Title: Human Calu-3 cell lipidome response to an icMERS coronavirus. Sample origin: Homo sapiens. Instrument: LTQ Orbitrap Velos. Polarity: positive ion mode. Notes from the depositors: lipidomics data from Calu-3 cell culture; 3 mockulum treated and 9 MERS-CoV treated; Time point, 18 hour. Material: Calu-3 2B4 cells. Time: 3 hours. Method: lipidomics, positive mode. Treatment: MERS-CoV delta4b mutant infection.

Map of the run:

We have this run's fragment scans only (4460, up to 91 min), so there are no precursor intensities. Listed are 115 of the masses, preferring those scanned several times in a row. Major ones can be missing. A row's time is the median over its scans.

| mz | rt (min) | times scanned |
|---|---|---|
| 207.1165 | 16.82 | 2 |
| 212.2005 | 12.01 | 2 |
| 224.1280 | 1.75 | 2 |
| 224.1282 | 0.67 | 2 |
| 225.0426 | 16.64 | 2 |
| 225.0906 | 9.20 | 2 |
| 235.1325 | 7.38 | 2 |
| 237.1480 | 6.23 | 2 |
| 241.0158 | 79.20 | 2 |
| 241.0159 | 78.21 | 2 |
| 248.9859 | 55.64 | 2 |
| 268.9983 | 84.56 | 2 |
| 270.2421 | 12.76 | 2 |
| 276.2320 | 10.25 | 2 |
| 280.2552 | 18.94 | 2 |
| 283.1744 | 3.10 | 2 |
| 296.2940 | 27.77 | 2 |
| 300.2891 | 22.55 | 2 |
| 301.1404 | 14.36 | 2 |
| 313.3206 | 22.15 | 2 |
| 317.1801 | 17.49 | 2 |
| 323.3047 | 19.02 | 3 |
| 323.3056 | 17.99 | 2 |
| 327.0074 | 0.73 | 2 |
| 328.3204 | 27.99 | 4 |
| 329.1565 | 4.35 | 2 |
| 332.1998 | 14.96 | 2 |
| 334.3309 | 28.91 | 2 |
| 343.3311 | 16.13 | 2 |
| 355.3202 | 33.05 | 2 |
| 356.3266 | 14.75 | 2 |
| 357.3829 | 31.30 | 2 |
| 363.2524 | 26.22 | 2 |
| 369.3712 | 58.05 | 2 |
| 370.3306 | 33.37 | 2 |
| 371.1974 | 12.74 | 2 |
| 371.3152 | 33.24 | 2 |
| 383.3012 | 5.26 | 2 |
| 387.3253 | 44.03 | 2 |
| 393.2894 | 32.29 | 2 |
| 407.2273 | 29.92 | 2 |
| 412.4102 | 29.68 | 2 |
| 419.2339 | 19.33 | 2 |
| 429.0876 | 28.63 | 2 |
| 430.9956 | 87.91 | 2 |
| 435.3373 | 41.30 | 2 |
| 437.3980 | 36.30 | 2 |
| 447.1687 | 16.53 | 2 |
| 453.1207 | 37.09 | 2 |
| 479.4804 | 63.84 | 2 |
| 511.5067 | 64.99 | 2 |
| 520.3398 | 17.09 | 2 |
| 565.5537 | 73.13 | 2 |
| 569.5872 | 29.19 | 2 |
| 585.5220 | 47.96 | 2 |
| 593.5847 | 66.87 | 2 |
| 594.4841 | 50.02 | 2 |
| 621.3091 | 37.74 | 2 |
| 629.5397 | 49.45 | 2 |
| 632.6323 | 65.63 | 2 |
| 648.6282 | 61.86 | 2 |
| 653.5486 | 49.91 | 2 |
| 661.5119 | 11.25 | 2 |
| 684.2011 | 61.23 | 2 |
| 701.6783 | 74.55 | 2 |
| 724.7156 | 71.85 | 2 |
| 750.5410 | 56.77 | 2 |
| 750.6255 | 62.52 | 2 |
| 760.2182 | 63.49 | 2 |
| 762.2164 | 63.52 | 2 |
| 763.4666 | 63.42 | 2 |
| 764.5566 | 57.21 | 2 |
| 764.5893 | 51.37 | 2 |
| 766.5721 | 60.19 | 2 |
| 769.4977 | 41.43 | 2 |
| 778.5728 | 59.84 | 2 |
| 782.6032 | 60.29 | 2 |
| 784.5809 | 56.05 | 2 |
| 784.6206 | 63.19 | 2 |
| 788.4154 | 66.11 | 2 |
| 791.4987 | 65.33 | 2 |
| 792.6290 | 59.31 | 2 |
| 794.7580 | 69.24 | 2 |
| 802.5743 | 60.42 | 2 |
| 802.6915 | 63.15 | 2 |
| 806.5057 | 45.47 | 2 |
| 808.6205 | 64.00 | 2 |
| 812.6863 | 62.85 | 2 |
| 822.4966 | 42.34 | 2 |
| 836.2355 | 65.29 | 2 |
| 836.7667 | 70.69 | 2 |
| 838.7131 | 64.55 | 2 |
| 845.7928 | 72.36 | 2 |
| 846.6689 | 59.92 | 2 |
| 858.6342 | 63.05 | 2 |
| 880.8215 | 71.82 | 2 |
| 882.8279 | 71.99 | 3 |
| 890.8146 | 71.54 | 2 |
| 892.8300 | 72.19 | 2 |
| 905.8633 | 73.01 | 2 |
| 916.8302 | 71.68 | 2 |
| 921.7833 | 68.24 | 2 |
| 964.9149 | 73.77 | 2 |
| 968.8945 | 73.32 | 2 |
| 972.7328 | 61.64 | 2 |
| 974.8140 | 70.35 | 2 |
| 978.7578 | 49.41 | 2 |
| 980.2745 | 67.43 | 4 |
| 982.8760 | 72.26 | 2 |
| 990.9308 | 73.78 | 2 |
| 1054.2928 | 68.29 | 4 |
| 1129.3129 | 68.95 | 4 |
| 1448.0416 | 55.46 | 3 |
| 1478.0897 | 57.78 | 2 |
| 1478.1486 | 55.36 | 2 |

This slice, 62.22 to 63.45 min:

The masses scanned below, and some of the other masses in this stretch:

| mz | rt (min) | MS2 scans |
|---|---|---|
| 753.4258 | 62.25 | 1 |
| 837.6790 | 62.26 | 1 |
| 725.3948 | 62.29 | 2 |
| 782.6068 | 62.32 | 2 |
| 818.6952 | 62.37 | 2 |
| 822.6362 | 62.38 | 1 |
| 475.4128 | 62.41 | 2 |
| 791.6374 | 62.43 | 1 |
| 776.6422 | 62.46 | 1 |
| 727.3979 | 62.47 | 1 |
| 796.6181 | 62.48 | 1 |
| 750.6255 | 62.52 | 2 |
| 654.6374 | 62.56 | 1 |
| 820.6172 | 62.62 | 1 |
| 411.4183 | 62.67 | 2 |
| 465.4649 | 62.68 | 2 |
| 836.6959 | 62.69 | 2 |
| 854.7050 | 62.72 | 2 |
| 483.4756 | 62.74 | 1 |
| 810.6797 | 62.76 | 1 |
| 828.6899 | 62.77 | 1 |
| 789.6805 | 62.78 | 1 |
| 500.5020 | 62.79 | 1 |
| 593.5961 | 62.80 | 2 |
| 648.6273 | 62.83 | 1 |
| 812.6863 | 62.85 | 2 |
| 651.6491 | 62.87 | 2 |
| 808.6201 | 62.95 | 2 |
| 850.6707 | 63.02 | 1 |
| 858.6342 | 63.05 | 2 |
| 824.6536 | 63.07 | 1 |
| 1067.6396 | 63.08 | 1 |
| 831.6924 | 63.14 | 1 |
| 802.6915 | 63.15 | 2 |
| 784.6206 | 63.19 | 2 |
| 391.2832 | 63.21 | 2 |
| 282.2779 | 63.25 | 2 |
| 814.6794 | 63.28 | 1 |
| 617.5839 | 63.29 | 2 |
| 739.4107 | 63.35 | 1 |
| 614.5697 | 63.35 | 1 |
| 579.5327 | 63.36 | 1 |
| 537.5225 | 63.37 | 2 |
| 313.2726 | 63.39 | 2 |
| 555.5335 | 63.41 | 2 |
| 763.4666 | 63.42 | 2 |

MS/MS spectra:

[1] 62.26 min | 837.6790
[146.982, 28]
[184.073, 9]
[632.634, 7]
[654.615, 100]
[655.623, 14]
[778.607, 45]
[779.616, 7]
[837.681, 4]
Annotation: Ion C47H95N2NaO6P+, likely [M+Na]+ of C47H95N2O6P; structure open. Likely class: Sphingolipids.
Peak formulas, by exact mass: 837.681 = C47H95N2NaO6P+ (precursor) | 778.607 = C44H86NNaO6P+ loss of C3H9N | 632.634 = C42H82NO2+ | 146.982 = C2H5NaO4P+

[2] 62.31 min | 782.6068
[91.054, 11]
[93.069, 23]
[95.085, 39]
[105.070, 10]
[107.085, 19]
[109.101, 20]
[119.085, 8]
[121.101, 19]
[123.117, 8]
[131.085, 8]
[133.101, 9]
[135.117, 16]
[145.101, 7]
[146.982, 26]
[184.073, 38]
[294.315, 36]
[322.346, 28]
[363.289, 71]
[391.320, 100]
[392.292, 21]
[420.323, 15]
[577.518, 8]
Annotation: Composition C45H85NO7P+; not identified further. Likely class: Glycerophospholipids.
Peak formulas, by exact mass: 577.518 = C37H69O4+ | 420.323 = C22H47NO4P+ | 392.292 = C20H43NO4P+ | 391.320 = C25H43O3+ | 363.289 = C23H39O3+ | 322.346 = C22H44N+ | 294.315 = C20H40N+ | 184.073 = C5H15NO4P+ | 145.101 = C11H13+ | 135.117 = C10H15+ | 133.101 = C10H13+ | 131.085 = C10H11+ | 123.117 = C9H15+ | 121.101 = C9H13+ | 119.085 = C9H11+ | 109.101 = C8H13+ | 107.085 = C8H11+ | 105.070 = C8H9+ | 95.085 = C7H11+ | 93.069 = C7H9+ | 91.054 = C7H7+

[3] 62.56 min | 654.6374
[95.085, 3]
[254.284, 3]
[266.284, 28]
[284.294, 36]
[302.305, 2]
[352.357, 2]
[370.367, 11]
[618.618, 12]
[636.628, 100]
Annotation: Ion C41H84NO4+, likely [M+H]+ of C41H83NO4; structure open.
Peak formulas, by exact mass: 636.628 = C41H82NO3+ loss of H2O | 618.618 = C41H80NO2+ loss of 2 H2O | 370.367 = C23H48NO2+ | 284.294 = C18H38NO+ | 266.284 = C18H36N+

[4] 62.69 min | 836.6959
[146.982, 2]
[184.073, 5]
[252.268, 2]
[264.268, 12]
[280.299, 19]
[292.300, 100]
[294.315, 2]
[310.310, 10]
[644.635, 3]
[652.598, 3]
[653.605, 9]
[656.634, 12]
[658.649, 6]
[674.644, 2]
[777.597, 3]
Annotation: A weak lead: HexCer 44:3;O2, C50H93NO8, [M+H]+.
Peak formulas, by exact mass: 658.649 = C44H84NO2+ | 656.634 = C44H82NO2+ | 653.605 = C41H81O5+ | 310.310 = C20H40NO+ | 292.300 = C20H38N+ | 280.299 = C19H38N+ | 264.268 = C18H34N+

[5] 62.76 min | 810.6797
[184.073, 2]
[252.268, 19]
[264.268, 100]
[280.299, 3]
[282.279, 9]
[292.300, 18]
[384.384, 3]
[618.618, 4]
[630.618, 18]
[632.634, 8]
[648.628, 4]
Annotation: Fragments are those of a hexosylceramide. Mass fits HexCer 18:1;O2/24:1, C48H91NO8, as [M+H]+. Double-bond positions are not determined.
Peak formulas, by exact mass: 632.634 = C42H82NO2+ | 630.618 = C42H80NO2+ | 618.618 = C41H80NO2+ | 292.300 = C20H38N+ | 282.279 = C18H36NO+ | 264.268 = C18H34N+ | 252.268 = C17H34N+

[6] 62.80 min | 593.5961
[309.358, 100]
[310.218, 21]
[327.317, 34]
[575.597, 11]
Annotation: Composition C38H77N2O2+; not identified further. This scan alone may not settle the call. Some main peaks are unassigned, so the spectrum may be mixed.

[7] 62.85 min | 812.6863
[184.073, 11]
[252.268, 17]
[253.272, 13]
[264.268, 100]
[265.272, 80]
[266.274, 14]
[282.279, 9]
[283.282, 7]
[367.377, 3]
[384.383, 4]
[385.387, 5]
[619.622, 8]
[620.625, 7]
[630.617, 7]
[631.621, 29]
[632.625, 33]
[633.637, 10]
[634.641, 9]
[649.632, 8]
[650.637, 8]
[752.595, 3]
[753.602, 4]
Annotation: A weak lead: PC O-40:1, C48H96NO7P, [M+H-H2O]+. Another ion of the same compound would help confirm this.
Peak formulas, by exact mass: 630.617 = C42H80NO2+ | 282.279 = C18H36NO+ | 264.268 = C18H34N+ | 252.268 = C17H34N+ | 184.073 = C5H15NO4P+

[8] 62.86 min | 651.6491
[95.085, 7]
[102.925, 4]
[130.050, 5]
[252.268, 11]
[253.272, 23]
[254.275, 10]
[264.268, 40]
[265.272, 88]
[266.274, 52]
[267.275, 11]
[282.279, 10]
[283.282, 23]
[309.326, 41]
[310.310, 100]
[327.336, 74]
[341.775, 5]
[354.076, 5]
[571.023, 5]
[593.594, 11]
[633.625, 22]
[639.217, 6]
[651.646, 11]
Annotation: Reads as inorganic or metal-containing ion. This scan alone may not settle the call.

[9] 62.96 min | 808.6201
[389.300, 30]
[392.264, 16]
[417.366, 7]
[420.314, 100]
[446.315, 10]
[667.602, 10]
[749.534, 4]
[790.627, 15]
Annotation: Composition C47H87NO7P+; not identified further. Likely class: Glycerophospholipids. This scan alone may not settle the call.
Peak formulas, by exact mass: 667.602 = C45H79O3+

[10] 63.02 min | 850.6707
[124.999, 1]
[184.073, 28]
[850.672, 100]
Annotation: Ion C50H93NO7P+, likely [M+H]+ of C50H92NO7P; structure open. This scan alone may not settle the call.
Peak formulas, by exact mass: 850.672 = C50H93NO7P+ (precursor) | 184.073 = C5H15NO4P+

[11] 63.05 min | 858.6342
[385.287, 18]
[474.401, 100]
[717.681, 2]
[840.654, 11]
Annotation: Composition C51H89NO7P+; not identified further. This scan alone may not settle the call.

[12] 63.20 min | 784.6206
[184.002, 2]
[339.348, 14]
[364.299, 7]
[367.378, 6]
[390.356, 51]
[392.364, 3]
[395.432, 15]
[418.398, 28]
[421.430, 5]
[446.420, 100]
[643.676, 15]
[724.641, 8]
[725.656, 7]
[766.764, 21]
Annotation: [M+H]+ of PE O-40:3, C45H86NO7P. This scan alone may not settle the call.
Peak formulas, by exact mass: 446.420 = C26H56NO4+ | 390.356 = C22H48NO4+

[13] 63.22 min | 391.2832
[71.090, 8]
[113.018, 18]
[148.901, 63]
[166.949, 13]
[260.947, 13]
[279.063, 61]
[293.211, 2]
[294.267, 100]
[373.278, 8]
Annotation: Best ion formula, uncertain: C24H39O4+. Some main peaks are unassigned, so the spectrum may be mixed.

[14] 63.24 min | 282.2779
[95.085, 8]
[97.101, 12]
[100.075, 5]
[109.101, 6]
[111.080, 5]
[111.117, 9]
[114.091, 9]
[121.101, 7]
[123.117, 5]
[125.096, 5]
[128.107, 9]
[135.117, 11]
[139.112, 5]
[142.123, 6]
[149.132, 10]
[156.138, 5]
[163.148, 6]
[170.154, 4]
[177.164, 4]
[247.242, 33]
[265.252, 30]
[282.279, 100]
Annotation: A weak lead: FA 18:1 amide, C18H35NO, [M+H]+.
Peak formulas, by exact mass: 282.279 = C18H36NO+ (precursor) | 265.252 = C18H33O+ loss of NH3 | 247.242 = C18H31+ loss of H2O + NH3 | 170.154 = C10H20NO+ | 156.138 = C9H18NO+ | 149.132 = C11H17+ | 142.123 = C8H16NO+ | 139.112 = C9H15O+ | 135.117 = C10H15+ | 128.107 = C7H14NO+ | 125.096 = C8H13O+ | 123.117 = C9H15+ | 121.101 = C9H13+ | 114.091 = C6H12NO+ | 111.117 = C8H15+ | 111.080 = C7H11O+ | 109.101 = C8H13+ | 100.075 = C5H10NO+ | 97.101 = C7H13+ | 95.085 = C7H11+

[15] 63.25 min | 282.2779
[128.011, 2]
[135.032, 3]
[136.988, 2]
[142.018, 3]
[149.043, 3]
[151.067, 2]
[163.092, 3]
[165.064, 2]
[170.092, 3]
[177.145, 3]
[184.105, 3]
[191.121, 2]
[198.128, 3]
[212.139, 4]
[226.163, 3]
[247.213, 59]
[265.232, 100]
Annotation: Best ion formula, uncertain: C18H36NO+. Some main peaks are unassigned, so the spectrum may be mixed.

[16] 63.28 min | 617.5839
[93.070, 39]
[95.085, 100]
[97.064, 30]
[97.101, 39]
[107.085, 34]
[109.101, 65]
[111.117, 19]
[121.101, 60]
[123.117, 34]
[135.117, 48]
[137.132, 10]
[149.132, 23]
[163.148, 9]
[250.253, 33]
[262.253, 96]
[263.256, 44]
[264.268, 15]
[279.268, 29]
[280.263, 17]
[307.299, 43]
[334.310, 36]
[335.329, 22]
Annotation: Best ion formula, uncertain: C41H77O3+. This scan alone may not settle the call.
Peak formulas, by exact mass: 335.329 = C23H43O+ | 307.299 = C21H39O+ | 279.268 = C19H35O+ | 163.148 = C12H19+ | 149.132 = C11H17+ | 137.132 = C10H17+ | 135.117 = C10H15+ | 123.117 = C9H15+ | 121.101 = C9H13+ | 111.117 = C8H15+ | 109.101 = C8H13+ | 107.085 = C8H11+ | 97.101 = C7H13+ | 97.064 = C6H9O+ | 95.085 = C7H11+ | 93.070 = C7H9+

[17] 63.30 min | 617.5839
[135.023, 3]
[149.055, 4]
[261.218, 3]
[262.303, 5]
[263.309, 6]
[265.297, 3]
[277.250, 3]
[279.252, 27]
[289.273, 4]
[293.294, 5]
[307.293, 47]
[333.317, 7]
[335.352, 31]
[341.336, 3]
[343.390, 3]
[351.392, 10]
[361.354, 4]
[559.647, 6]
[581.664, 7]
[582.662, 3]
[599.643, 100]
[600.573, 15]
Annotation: Best ion formula, uncertain: C41H77O3+. This scan alone may not settle the call. Some main peaks are unassigned, so the spectrum may be mixed.

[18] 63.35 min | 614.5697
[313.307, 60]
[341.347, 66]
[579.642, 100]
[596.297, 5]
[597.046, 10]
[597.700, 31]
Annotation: Composition C37H76NO5+; not identified further. This scan alone may not settle the call. Some main peaks are unassigned, so the spectrum may be mixed.

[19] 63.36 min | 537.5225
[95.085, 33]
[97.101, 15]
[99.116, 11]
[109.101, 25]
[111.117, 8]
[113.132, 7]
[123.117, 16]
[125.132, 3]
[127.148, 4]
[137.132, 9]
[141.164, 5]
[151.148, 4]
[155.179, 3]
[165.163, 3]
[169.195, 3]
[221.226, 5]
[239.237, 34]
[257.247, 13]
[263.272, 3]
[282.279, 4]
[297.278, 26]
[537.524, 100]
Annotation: Best ion formula, uncertain: C35H69O3+. Another ion of the same compound would help confirm this.
Peak formulas, by exact mass: 537.524 = C35H69O3+ (precursor) | 297.278 = C19H37O2+ | 263.272 = C19H35+ | 257.247 = C16H33O2+ | 239.237 = C16H31O+ | 221.226 = C16H29+ | 169.195 = C12H25+ | 165.163 = C12H21+ | 155.179 = C11H23+ | 151.148 = C11H19+ | 141.164 = C10H21+ | 137.132 = C10H17+ | 127.148 = C9H19+ | 125.132 = C9H17+ | 123.117 = C9H15+ | 113.132 = C8H17+ | 111.117 = C8H15+ | 109.101 = C8H13+ | 99.116 = C7H15+ | 97.101 = C7H13+ | 95.085 = C7H11+

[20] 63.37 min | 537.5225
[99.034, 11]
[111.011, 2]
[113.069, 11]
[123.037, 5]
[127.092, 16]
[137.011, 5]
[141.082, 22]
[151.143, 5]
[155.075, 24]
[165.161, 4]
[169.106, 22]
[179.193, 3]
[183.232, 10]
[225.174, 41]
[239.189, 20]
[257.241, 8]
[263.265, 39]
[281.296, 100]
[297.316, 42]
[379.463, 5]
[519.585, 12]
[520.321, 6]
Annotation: Best ion formula, uncertain: C35H69O3+. Another ion of the same compound would help confirm this. Some main peaks are unassigned, so the spectrum may be mixed.

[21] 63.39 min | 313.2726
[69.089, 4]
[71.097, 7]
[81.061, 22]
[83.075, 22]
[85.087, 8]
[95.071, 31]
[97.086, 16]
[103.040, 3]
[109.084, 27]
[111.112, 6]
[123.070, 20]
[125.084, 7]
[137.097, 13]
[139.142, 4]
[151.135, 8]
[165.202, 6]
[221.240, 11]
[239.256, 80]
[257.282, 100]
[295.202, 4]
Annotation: Best ion formula, uncertain: C19H37O3+.

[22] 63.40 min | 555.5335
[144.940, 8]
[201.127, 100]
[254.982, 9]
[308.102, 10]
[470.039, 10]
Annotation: Best ion formula, uncertain: C35H71O4+.

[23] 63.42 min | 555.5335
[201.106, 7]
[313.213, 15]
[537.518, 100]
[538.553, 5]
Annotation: Best ion formula, uncertain: C35H71O4+.

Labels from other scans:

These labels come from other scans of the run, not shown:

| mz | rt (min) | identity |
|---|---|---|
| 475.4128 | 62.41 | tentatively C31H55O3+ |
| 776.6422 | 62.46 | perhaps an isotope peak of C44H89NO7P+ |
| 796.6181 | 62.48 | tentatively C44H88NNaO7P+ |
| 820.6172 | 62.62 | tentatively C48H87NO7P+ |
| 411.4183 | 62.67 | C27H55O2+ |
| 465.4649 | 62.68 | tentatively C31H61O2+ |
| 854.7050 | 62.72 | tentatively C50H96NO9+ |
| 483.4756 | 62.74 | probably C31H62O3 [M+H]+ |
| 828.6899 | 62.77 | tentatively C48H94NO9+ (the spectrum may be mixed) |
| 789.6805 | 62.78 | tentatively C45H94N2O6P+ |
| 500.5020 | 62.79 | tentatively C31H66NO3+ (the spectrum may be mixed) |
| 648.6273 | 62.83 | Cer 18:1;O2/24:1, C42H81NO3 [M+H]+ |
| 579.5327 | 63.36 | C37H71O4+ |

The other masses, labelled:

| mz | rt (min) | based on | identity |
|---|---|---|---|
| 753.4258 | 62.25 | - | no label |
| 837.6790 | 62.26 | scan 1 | probably C47H95N2O6P [M+Na]+ |
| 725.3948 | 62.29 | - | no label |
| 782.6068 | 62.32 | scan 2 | C45H85NO7P+ |
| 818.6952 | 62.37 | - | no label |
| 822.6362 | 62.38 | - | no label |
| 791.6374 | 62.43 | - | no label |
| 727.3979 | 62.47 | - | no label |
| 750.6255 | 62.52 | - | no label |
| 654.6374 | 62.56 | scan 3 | probably C41H83NO4 [M+H]+ |
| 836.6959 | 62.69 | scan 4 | tentatively HexCer 44:3;O2, C50H93NO8 [M+H]+ |
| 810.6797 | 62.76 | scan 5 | HexCer 18:1;O2/24:1, C48H91NO8 [M+H]+ |
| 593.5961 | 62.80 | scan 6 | probably C38H77N2O2+ (the spectrum may be mixed) |
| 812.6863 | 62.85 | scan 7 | tentatively PC O-40:1, C48H96NO7P [M+H-H2O]+ |
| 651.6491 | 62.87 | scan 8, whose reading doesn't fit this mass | no label |
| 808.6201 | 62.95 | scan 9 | probably C47H87NO7P+ |
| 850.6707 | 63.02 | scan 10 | probably C50H92NO7P [M+H]+ |
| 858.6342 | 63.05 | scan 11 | probably C51H89NO7P+ |
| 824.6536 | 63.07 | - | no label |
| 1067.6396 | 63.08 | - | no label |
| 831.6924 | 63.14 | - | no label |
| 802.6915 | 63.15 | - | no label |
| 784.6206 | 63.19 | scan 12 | likely PE O-40:3, C45H86NO7P [M+H]+ |
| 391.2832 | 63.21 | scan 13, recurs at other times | tentatively C24H39O4+ (the spectrum may be mixed) (perhaps background, or a peak's tail) |
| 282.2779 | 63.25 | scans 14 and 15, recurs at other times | tentatively FA 18:1 amide, C18H35NO [M+H]+, usually a lab contaminant (perhaps background, or a peak's tail) |
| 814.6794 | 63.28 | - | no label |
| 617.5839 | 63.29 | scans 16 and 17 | tentatively C41H77O3+ |
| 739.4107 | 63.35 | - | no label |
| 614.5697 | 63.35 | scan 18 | probably C37H76NO5+ (the spectrum may be mixed) |
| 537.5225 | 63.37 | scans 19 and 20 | tentatively C35H69O3+ |
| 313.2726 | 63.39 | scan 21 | tentatively C19H37O3+ |
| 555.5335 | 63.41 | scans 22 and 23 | tentatively C35H71O4+ |
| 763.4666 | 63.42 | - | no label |